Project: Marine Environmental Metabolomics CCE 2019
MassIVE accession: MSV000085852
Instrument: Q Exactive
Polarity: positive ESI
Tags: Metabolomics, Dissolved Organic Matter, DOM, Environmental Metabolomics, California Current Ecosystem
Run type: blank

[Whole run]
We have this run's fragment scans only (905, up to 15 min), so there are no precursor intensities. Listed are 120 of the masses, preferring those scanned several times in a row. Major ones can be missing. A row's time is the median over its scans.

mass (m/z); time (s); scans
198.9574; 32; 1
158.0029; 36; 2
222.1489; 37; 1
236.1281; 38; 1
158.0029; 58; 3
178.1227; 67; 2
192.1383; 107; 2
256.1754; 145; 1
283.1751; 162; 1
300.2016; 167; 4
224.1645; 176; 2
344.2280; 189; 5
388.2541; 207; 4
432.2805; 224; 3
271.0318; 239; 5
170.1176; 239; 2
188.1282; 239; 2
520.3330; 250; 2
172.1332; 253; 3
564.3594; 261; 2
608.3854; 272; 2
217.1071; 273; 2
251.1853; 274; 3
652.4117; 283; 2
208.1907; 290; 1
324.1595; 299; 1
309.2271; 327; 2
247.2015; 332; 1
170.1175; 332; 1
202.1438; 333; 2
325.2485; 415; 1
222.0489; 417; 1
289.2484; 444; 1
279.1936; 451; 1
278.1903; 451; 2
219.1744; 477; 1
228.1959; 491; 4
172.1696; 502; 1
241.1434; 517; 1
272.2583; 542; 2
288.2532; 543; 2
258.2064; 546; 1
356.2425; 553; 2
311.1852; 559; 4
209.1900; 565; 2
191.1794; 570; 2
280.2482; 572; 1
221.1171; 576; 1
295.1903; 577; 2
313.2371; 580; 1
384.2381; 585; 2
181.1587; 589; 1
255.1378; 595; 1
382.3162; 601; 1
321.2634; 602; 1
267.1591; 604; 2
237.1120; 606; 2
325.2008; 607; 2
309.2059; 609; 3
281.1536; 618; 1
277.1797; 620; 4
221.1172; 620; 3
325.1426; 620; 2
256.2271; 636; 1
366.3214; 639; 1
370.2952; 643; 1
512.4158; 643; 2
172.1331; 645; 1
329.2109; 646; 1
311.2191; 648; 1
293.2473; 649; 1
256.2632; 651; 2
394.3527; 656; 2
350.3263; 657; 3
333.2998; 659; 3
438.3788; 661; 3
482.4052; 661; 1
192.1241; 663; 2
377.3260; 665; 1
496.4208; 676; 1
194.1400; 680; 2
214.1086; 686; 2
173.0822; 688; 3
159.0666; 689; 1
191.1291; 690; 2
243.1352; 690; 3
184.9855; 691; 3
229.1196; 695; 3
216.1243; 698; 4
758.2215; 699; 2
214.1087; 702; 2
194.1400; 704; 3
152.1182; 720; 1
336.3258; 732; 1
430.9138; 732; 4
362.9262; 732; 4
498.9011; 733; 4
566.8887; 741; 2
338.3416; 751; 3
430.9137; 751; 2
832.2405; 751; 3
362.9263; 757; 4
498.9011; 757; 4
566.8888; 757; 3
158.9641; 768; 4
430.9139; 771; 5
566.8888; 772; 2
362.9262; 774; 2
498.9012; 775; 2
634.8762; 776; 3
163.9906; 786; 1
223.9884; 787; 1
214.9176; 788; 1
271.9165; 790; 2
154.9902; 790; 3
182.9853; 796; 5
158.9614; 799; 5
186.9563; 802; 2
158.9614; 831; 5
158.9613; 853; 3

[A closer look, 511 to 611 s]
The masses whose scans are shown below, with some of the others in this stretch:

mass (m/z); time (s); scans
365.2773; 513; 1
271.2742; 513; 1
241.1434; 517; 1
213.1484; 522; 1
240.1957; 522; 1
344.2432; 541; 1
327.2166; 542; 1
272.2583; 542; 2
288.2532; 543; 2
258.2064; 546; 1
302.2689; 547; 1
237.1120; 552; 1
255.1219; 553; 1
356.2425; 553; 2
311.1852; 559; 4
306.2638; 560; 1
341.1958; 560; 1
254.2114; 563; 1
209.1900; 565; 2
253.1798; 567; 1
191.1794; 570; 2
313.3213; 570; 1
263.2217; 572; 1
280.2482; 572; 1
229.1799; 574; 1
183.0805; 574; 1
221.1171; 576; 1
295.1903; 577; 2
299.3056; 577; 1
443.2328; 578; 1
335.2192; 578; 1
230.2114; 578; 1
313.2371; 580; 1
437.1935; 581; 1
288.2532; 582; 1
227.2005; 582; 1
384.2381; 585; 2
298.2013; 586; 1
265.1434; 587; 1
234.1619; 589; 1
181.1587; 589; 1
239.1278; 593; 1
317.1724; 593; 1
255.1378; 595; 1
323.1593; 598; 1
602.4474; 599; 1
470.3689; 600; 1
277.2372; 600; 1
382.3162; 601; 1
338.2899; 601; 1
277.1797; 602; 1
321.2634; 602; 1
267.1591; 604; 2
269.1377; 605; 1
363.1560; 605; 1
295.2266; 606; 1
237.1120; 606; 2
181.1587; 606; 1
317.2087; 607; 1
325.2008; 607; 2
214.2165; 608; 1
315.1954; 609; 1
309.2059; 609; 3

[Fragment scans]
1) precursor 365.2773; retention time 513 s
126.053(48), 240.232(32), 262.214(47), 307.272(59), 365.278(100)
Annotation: Lauramidopropyl betaine, CCCCCCCCCCCC(=O)NCCC[N+](C)(C)CC(=O)[O-] or a close isomer (C19H38N2O3, [M+Na]+).
Peaks: 126.053 = C4H9NNaO2+; 240.232 = C15H30NO+; 262.214 = C15H29NNaO+; 307.272 = C17H36N2NaO+ loss of C2H2O2; 365.278 = C19H38N2NaO3+ (precursor)

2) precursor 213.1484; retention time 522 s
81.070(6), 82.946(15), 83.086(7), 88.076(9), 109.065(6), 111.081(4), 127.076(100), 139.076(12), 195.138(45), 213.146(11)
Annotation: Ion formula C12H21O3+; adduct and structure open.
Peaks: 81.070 = C6H9+; 83.086 = C6H11+; 109.065 = C7H9O+; 111.081 = C7H11O+; 127.076 = C7H11O2+ loss of C5H10O; 139.076 = C8H11O2+ loss of C4H10O; 195.138 = C12H19O2+ loss of H2O

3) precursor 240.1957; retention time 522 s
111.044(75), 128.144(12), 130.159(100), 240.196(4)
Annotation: C14H26NO2+; most likely C14H25NO2 as [M+H]+. No structure assigned.
Peaks: 111.044 = C6H7O2+; 128.144 = C8H18N+; 130.159 = C8H20N+; 240.196 = C14H26NO2+ (precursor)
Possible structures for C14H25NO2 [M+H]+ (probability): [5-[(octylamino)methyl]furan-2-yl]methanol, CCCCCCCCNCc1ccc(CO)o1 0.45; [5-[(dibutylamino)methyl]furan-2-yl]methanol, CCCCN(CCCC)Cc1ccc(CO)o1 0.24; [5-[[bis(2-methylpropyl)amino]methyl]furan-2-yl]methanol, CC(C)CN(Cc1ccc(CO)o1)CC(C)C 0.04; not listed 0.27

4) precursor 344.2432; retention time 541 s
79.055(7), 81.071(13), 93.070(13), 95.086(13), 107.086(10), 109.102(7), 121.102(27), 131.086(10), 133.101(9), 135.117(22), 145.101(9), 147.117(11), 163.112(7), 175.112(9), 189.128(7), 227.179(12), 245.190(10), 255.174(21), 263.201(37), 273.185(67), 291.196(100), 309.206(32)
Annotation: C18H34NO5+; most likely C18H30O5 as [M+NH4]+. No structure assigned.
Peaks: 79.055 = C6H7+; 81.071 = C6H9+; 93.070 = C7H9+; 95.086 = C7H11+; 107.086 = C8H11+; 109.102 = C8H13+; 121.102 = C9H13+; 131.086 = C10H11+; 133.101 = C10H13+; 135.117 = C10H15+; 145.101 = C11H13+; 147.117 = C11H15+; 163.112 = C11H15O+; 175.112 = C12H15O+; 189.128 = C13H17O+; 227.179 = C17H23+; 245.190 = C17H25O+; 255.174 = C18H23O+; 263.201 = C17H27O2+; 273.185 = C18H25O2+; 291.196 = C18H27O3+ loss of 2 H2O + NH3; 309.206 = C18H29O4+ loss of H2O + NH3

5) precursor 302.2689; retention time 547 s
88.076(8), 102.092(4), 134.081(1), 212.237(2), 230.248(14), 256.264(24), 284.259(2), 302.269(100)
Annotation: C17H36NO3+; most likely C17H35NO3 as [M+H]+. No structure assigned. Likely class: Carboxylic acids and derivatives.
Peaks: 88.076 = C4H10NO+; 102.092 = C5H12NO+; 134.081 = C5H12NO3+; 230.248 = C14H32NO+ loss of C3H4O2; 256.264 = C16H34NO+ loss of CH2O2; 284.259 = C17H34NO2+ loss of H2O; 302.269 = C17H36NO3+ (precursor)
Possible structures for C17H35NO3 [M+H]+ (probability): 2-[dodecyl(2-hydroxyethyl)amino]propanoic acid, CCCCCCCCCCCCN(CCO)C(C)C(=O)O 0.28; not listed 0.72

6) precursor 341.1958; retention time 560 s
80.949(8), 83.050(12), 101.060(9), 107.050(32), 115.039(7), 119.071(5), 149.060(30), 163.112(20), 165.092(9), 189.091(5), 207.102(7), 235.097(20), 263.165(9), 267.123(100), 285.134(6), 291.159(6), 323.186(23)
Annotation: Ion formula C18H29O6+; adduct and structure open.
Peaks: 83.050 = C5H7O+; 101.060 = C5H9O2+; 107.050 = C7H7O+; 115.039 = C5H7O3+; 119.071 = C5H11O3+; 149.060 = C9H9O2+; 163.112 = C11H15O+; 165.092 = C10H13O2+; 207.102 = C12H15O3+; 263.165 = C16H23O3+ loss of C2H6O3; 267.123 = C14H19O5+ loss of C4H10O; 285.134 = C14H21O6+ loss of C4H8; 323.186 = C18H27O5+ loss of H2O

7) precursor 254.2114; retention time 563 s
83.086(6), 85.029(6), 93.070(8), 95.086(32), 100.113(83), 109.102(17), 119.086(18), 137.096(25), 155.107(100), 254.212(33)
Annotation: Ion formula C15H28NO2+; adduct and structure open.
Peaks: 83.086 = C6H11+; 85.029 = C4H5O2+; 93.070 = C7H9+; 95.086 = C7H11+; 100.113 = C6H14N+; 109.102 = C8H13+; 119.086 = C9H11+; 137.096 = C9H13O+; 155.107 = C9H15O2+ loss of C6H13N; 254.212 = C15H28NO2+ (precursor)

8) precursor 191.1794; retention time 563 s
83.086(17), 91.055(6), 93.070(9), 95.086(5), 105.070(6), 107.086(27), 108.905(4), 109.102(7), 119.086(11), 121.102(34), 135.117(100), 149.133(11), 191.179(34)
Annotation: Ion formula C14H23+; adduct and structure open.
Peaks: 83.086 = C6H11+; 91.055 = C7H7+; 93.070 = C7H9+ loss of C7H14; 95.086 = C7H11+ loss of C7H12; 105.070 = C8H9+ loss of C6H14; 107.086 = C8H11+ loss of C6H12; 109.102 = C8H13+ loss of C6H10; 119.086 = C9H11+ loss of C5H12; 121.102 = C9H13+ loss of C5H10; 135.117 = C10H15+ loss of C4H8; 149.133 = C11H17+ loss of C3H6; 191.179 = C14H23+ (precursor)

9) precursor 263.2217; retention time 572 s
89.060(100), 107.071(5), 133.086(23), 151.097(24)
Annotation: Likely 2-[2-(2-octoxyethoxy)ethoxy]ethanol, CCCCCCCCOCCOCCOCCO (C14H30O4, [M+H]+).
Peaks: 107.071 = C4H11O3+; 151.097 = C6H15O4+
Possible structures for C14H30O4 [M+H]+ (probability): 2-[2-(2-octoxyethoxy)ethoxy]ethanol, CCCCCCCCOCCOCCOCCO 0.76; 2-[2-[2-(2-ethylhexoxy)ethoxy]ethoxy]ethanol, CCCCC(CC)COCCOCCOCCO 0.03; not listed 0.21

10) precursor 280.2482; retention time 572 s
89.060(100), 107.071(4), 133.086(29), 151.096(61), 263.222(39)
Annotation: Comes out with scan 9, and the two masses fit one molecule, C14H30O4, as [M+H]+ there and [M+NH4]+ here. So this ion is probably C14H34NO4+.
Peaks: 107.071 = C4H11O3+; 151.096 = C6H15O4+; 263.222 = C14H31O4+ loss of NH3
Possible structures for C14H30O4 [M+NH4]+ (probability): 2-[2-(2-octoxyethoxy)ethoxy]ethanol, CCCCCCCCOCCOCCOCCO 0.43; not listed 0.57

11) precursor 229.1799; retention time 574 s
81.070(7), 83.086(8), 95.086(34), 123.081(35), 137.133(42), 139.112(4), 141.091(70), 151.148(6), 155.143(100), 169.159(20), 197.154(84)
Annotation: C13H25O3+; most likely C13H24O3 as [M+H]+. No structure assigned.
Peaks: 81.070 = C6H9+; 83.086 = C6H11+; 95.086 = C7H11+; 123.081 = C8H11O+; 137.133 = C10H17+ loss of C3H8O3; 139.112 = C9H15O+ loss of C4H10O2; 141.091 = C8H13O2+ loss of C5H12O; 151.148 = C11H19+ loss of C2H6O3; 155.143 = C10H19O+ loss of C3H6O2; 169.159 = C11H21O+ loss of C2H4O2; 197.154 = C12H21O2+ loss of CH4O

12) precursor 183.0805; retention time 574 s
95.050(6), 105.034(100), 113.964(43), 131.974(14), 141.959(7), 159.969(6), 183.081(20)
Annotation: [M+H]+ of C13H10O: Benzophenone, O=C(c1ccccc1)c1ccccc1.
Peaks: 95.050 = C6H7O+ loss of C7H4; 105.034 = C7H5O+ benzoyl; 183.081 = C13H11O+ (precursor)
Possible structures for C13H10O [M+H]+ (probability): Benzophenone, O=C(c1ccccc1)c1ccccc1 0.94; not listed 0.06

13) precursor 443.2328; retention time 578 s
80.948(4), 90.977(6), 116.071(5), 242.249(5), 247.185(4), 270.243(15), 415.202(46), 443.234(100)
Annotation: Ion formula C28H31N2O3+; adduct and structure open.
Peaks: 116.071 = C5H10NO2+; 415.202 = C26H27N2O3+ loss of C2H4; 443.234 = C28H31N2O3+ (precursor)

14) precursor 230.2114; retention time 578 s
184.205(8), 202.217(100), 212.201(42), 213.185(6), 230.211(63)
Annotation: C13H28NO2+; most likely C13H27NO2 as [M+H]+. No structure assigned.
Peaks: 202.217 = C12H28NO+ loss of CO; 212.201 = C13H26NO+ loss of H2O; 213.185 = C13H25O2+ loss of NH3; 230.211 = C13H28NO2+ (precursor)

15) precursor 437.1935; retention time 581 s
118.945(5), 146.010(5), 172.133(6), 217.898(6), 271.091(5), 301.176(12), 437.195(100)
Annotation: Ion formula C24H30NaO6+; adduct and structure open. Another ion of the same compound would help confirm this.

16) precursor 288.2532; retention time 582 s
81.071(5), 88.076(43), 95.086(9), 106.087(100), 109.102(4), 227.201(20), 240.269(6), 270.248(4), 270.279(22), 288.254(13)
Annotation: Formula C16H33NO3, ion [M+H]+. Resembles Lauryl diethanolamide (C(CC)CCCCCCCCC(=O)N(CCO)CCO) but not peak for peak; possibly an isomer. The spectrum does not place double bonds or branches.
Peaks: 81.071 = C6H9+; 88.076 = C4H10NO+; 95.086 = C7H11+; 106.087 = C4H12NO2+; 109.102 = C8H13+; 227.201 = C14H27O2+ loss of C2H7NO; 288.254 = C16H34NO3+ (precursor)

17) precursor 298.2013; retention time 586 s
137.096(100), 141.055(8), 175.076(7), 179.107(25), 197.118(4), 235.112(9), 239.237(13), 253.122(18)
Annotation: C16H28NO4+; most likely C16H24O4 as [M+NH4]+. No structure assigned.
Peaks: 137.096 = C9H13O+; 141.055 = C7H9O3+; 179.107 = C11H15O2+; 197.118 = C11H17O3+

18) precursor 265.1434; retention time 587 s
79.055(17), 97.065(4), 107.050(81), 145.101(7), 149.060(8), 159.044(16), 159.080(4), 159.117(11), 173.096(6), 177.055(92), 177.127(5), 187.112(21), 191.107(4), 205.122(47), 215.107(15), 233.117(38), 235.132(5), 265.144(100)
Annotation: Ion formula C15H21O4+; adduct and structure open.
Peaks: 79.055 = C6H7+; 97.065 = C6H9O+; 107.050 = C7H7O+; 145.101 = C11H13+; 149.060 = C9H9O2+; 159.080 = C11H11O+; 159.117 = C12H15+; 173.096 = C12H13O+ loss of C3H8O3; 177.055 = C10H9O3+ loss of C5H12O; 177.127 = C12H17O+ loss of C3H4O3; 187.112 = C13H15O+ loss of C2H6O3; 191.107 = C12H15O2+ loss of C3H6O2; 205.122 = C13H17O2+ loss of C2H4O2; 215.107 = C14H15O2+; 233.117 = C14H17O3+ loss of CH4O; 265.144 = C15H21O4+ (precursor)

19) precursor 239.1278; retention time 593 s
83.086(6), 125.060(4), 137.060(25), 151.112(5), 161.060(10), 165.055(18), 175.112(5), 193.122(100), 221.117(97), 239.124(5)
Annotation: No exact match. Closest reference: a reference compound, CC(C(=O)O)=C1CCC2(C)CCC(O)C(C)C2C1=O ([M+H]+ 267.1591), shifted by -28.0313 (-C2H4). Formula C13H18O4, [M+H]+. The formula is firmer than the structure.
Peaks: 83.086 = C6H11+; 175.112 = C12H15O+ loss of CH2O2 + H2O; 193.122 = C12H17O2+ loss of CH2O2; 221.117 = C13H17O3+ loss of H2O

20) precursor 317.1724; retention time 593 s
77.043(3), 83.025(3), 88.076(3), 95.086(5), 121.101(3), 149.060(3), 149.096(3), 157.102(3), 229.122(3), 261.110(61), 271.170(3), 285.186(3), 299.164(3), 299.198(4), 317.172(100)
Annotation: Ion formula C17H26NaO4+; adduct and structure open. Another ion of the same compound would help confirm this.
Peaks: 95.086 = C7H11+; 121.101 = C9H13+; 149.060 = C9H9O2+; 149.096 = C10H13O+; 157.102 = C12H13+; 261.110 = C13H18NaO4+ loss of C4H8; 317.172 = C17H26NaO4+ (precursor)

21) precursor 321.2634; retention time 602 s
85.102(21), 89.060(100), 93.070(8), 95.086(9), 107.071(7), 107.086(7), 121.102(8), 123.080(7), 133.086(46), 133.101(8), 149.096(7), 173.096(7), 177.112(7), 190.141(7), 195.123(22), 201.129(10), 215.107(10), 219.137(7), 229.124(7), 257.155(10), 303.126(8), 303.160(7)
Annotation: C17H37O5+; most likely C17H36O5 as [M+H]+. No structure assigned.
Peaks: 85.102 = C6H13+; 93.070 = C7H9+; 95.086 = C7H11+; 107.071 = C4H11O3+; 107.086 = C8H11+; 121.102 = C9H13+; 123.080 = C8H11O+; 133.101 = C10H13+; 149.096 = C10H13O+; 195.123 = C8H19O5+
Possible structures for C17H36O5 [M+H]+ (probability): 2-[2-[2-(2-nonoxyethoxy)ethoxy]ethoxy]ethanol, CCCCCCCCCOCCOCCOCCOCCO 0.49; 2-[2-[2-[2-(7-methyloctoxy)ethoxy]ethoxy]ethoxy]ethanol, CC(C)CCCCCCOCCOCCOCCOCCO 0.04; 2-[2-[2-[2-(2-methyloctoxy)ethoxy]ethoxy]ethoxy]ethanol, CCCCCCC(C)COCCOCCOCCOCCO 0.04; 2-[2-[2-[2-(3-methyloctoxy)ethoxy]ethoxy]ethoxy]ethanol, CCCCCC(C)CCOCCOCCOCCOCCO 0.04; 2-[2-[2-[2-(6-methyloctoxy)ethoxy]ethoxy]ethoxy]ethanol, CCC(C)CCCCCOCCOCCOCCOCCO 0.03; not listed 0.36

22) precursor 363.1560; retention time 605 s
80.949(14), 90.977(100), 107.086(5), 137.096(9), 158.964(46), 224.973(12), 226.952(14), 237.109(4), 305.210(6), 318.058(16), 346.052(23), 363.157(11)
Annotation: Low-mass fragments fit 137.096 C9H13O+, 107.086 C8H11+. No formula scored well. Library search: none.

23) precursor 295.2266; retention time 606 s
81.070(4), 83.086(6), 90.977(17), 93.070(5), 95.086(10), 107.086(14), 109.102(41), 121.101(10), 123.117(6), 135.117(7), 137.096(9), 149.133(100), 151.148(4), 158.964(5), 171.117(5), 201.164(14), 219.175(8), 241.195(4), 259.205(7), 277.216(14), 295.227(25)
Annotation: Ion formula C18H31O3+; adduct and structure open.
Peaks: 81.070 = C6H9+; 83.086 = C6H11+; 93.070 = C7H9+; 95.086 = C7H11+; 107.086 = C8H11+; 109.102 = C8H13+; 121.101 = C9H13+; 123.117 = C9H15+; 135.117 = C10H15+; 137.096 = C9H13O+; 149.133 = C11H17+; 151.148 = C11H19+; 201.164 = C15H21+; 219.175 = C15H23O+ loss of C3H8O2; 241.195 = C18H25+ loss of 3 H2O; 295.227 = C18H31O3+ (precursor)

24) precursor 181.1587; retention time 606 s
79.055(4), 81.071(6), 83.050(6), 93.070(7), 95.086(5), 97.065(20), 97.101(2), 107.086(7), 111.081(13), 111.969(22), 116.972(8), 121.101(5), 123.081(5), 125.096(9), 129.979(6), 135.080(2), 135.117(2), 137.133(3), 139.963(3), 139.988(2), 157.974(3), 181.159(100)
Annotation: C12H21O+; most likely C12H20O as [M+H]+. No structure assigned.
Peaks: 79.055 = C6H7+; 81.071 = C6H9+; 83.050 = C5H7O+ loss of C7H14; 93.070 = C7H9+ loss of C5H12O; 95.086 = C7H11+ loss of C5H10O; 97.065 = C6H9O+ loss of C6H12; 97.101 = C7H13+ loss of C5H8O; 107.086 = C8H11+ loss of C4H10O; 111.081 = C7H11O+ loss of C5H10; 121.101 = C9H13+ loss of C3H8O; 123.081 = C8H11O+ loss of C4H10; 125.096 = C8H13O+ loss of C4H8; 135.117 = C10H15+ loss of C2H6O; 137.133 = C10H17+ loss of C2H4O; 181.159 = C12H21O+ (precursor)

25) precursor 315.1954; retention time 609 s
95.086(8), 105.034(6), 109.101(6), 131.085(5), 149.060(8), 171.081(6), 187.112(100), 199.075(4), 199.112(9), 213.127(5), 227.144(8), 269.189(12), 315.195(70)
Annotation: Tentative: 1,4a-dimethyl-9-oxo-7-propan-2-yl-3,4,10,10a-tetrahydro-2H-phenanthrene-1-carboxylic acid (C20H26O3, [M+H]+), c1(C(C)C)ccc2c(c1)C(=O)CC1C(C)(C(=O)O)CCCC21C, or a close isomer.
Peaks: 131.085 = C10H11+; 171.081 = C12H11O+; 187.112 = C13H15O+; 199.112 = C14H15O+; 213.127 = C15H17O+; 227.144 = C16H19O+ loss of C4H8O2; 315.195 = C20H27O3+ (precursor)

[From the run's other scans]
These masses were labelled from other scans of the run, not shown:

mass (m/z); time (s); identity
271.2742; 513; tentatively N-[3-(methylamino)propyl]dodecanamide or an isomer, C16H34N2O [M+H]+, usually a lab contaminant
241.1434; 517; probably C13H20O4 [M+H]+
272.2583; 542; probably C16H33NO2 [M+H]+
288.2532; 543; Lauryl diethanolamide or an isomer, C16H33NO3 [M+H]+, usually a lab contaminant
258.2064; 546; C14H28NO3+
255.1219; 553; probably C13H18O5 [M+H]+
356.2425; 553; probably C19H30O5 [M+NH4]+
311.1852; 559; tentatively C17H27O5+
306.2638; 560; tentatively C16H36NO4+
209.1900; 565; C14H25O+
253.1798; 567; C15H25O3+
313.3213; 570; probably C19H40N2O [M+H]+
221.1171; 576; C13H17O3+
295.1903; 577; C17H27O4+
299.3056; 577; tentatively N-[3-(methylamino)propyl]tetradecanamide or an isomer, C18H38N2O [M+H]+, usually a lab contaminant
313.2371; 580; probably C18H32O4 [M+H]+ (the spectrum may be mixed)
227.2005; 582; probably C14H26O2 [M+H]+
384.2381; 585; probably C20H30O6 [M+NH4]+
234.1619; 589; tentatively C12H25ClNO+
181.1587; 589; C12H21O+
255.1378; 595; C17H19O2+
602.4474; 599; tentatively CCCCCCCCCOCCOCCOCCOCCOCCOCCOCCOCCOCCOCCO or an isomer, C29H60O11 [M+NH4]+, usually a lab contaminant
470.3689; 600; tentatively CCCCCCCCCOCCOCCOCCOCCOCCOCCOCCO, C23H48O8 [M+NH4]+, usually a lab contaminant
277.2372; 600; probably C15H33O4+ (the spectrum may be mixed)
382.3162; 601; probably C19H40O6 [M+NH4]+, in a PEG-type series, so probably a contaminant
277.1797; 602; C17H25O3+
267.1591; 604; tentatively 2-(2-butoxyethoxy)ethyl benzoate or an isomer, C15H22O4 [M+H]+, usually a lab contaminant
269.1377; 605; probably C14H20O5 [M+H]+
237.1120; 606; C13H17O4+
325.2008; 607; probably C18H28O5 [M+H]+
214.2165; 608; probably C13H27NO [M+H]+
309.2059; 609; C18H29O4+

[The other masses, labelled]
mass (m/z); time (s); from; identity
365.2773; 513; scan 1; Lauramidopropyl betaine or an isomer, C19H38N2O3 [M+Na]+, usually a lab contaminant
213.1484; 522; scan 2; C12H21O3+
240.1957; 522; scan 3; probably C14H25NO2 [M+H]+
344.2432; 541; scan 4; probably C18H30O5 [M+NH4]+
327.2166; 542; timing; probably [M+H]+ of the molecule that gives 344.2432 (C18H30O5)
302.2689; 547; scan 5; probably C17H35NO3 [M+H]+
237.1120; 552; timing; probably [M+H-H2O]+ of the molecule that gives 255.1219 (C13H18O5)
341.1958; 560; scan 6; C18H29O6+
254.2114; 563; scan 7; C15H28NO2+
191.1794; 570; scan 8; C14H23+
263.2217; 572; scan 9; likely 2-[2-(2-octoxyethoxy)ethoxy]ethanol, C14H30O4 [M+H]+, usually a lab contaminant
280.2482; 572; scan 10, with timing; probably [M+NH4]+ of the molecule that gives 263.2217 (likely 2-[2-(2-octoxyethoxy)ethoxy]ethanol), usually a lab contaminant
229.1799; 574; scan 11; probably C13H24O3 [M+H]+
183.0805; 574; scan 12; Benzophenone, C13H10O [M+H]+, usually a lab contaminant
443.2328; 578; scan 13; C28H31N2O3+
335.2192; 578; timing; probably [M+Na]+ of the molecule that gives 313.2371 (C18H32O4)
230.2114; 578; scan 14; probably C13H27NO2 [M+H]+
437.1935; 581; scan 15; probably C24H30NaO6+
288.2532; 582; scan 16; tentatively Lauryl diethanolamide or an isomer, C16H33NO3 [M+H]+, usually a lab contaminant
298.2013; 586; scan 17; probably C16H24O4 [M+NH4]+
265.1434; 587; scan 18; C15H21O4+
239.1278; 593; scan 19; probably C13H18O4 [M+H]+
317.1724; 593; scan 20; probably C17H26NaO4+
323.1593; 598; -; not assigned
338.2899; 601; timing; probably [M+NH4]+ of the molecule that gives 321.2634 (C17H36O5)
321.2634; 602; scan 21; probably C17H36O5 [M+H]+
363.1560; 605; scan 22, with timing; probably [M+K]+ of the molecule that gives 325.2008 (C18H28O5)
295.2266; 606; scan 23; C18H31O3+
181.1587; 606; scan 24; probably C12H20O [M+H]+
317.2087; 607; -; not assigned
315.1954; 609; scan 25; tentatively 1,4a-dimethyl-9-oxo-7-propan-2-yl-3,4,10,10a-tetrahydro-2H-phenanthrene-1-carboxylic acid or an isomer, C20H26O3 [M+H]+

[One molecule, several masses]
- At 541 s, 2 masses probably come from one molecule, C18H30O5: 344.2432 [M+NH4]+ and 327.2166 [M+H]+.
- At 553 s, 2 masses probably come from one molecule, C13H18O5: 255.1219 [M+H]+ and 237.1120 [M+H-H2O]+.
- At 572 s, 2 masses probably come from one molecule, likely 2-[2-(2-octoxyethoxy)ethoxy]ethanol (C14H30O4), usually a lab contaminant: 263.2217 [M+H]+ and 280.2482 [M+NH4]+.
- At 580 s, 2 masses probably come from one molecule, C18H32O4: 313.2371 [M+H]+ and 335.2192 [M+Na]+.
- At 602 s, 2 masses probably come from one molecule, C17H36O5: 321.2634 [M+H]+ and 338.2899 [M+NH4]+.
- At 607 s, 2 masses probably come from one molecule, C18H28O5: 325.2008 [M+H]+ and 363.1560 [M+K]+.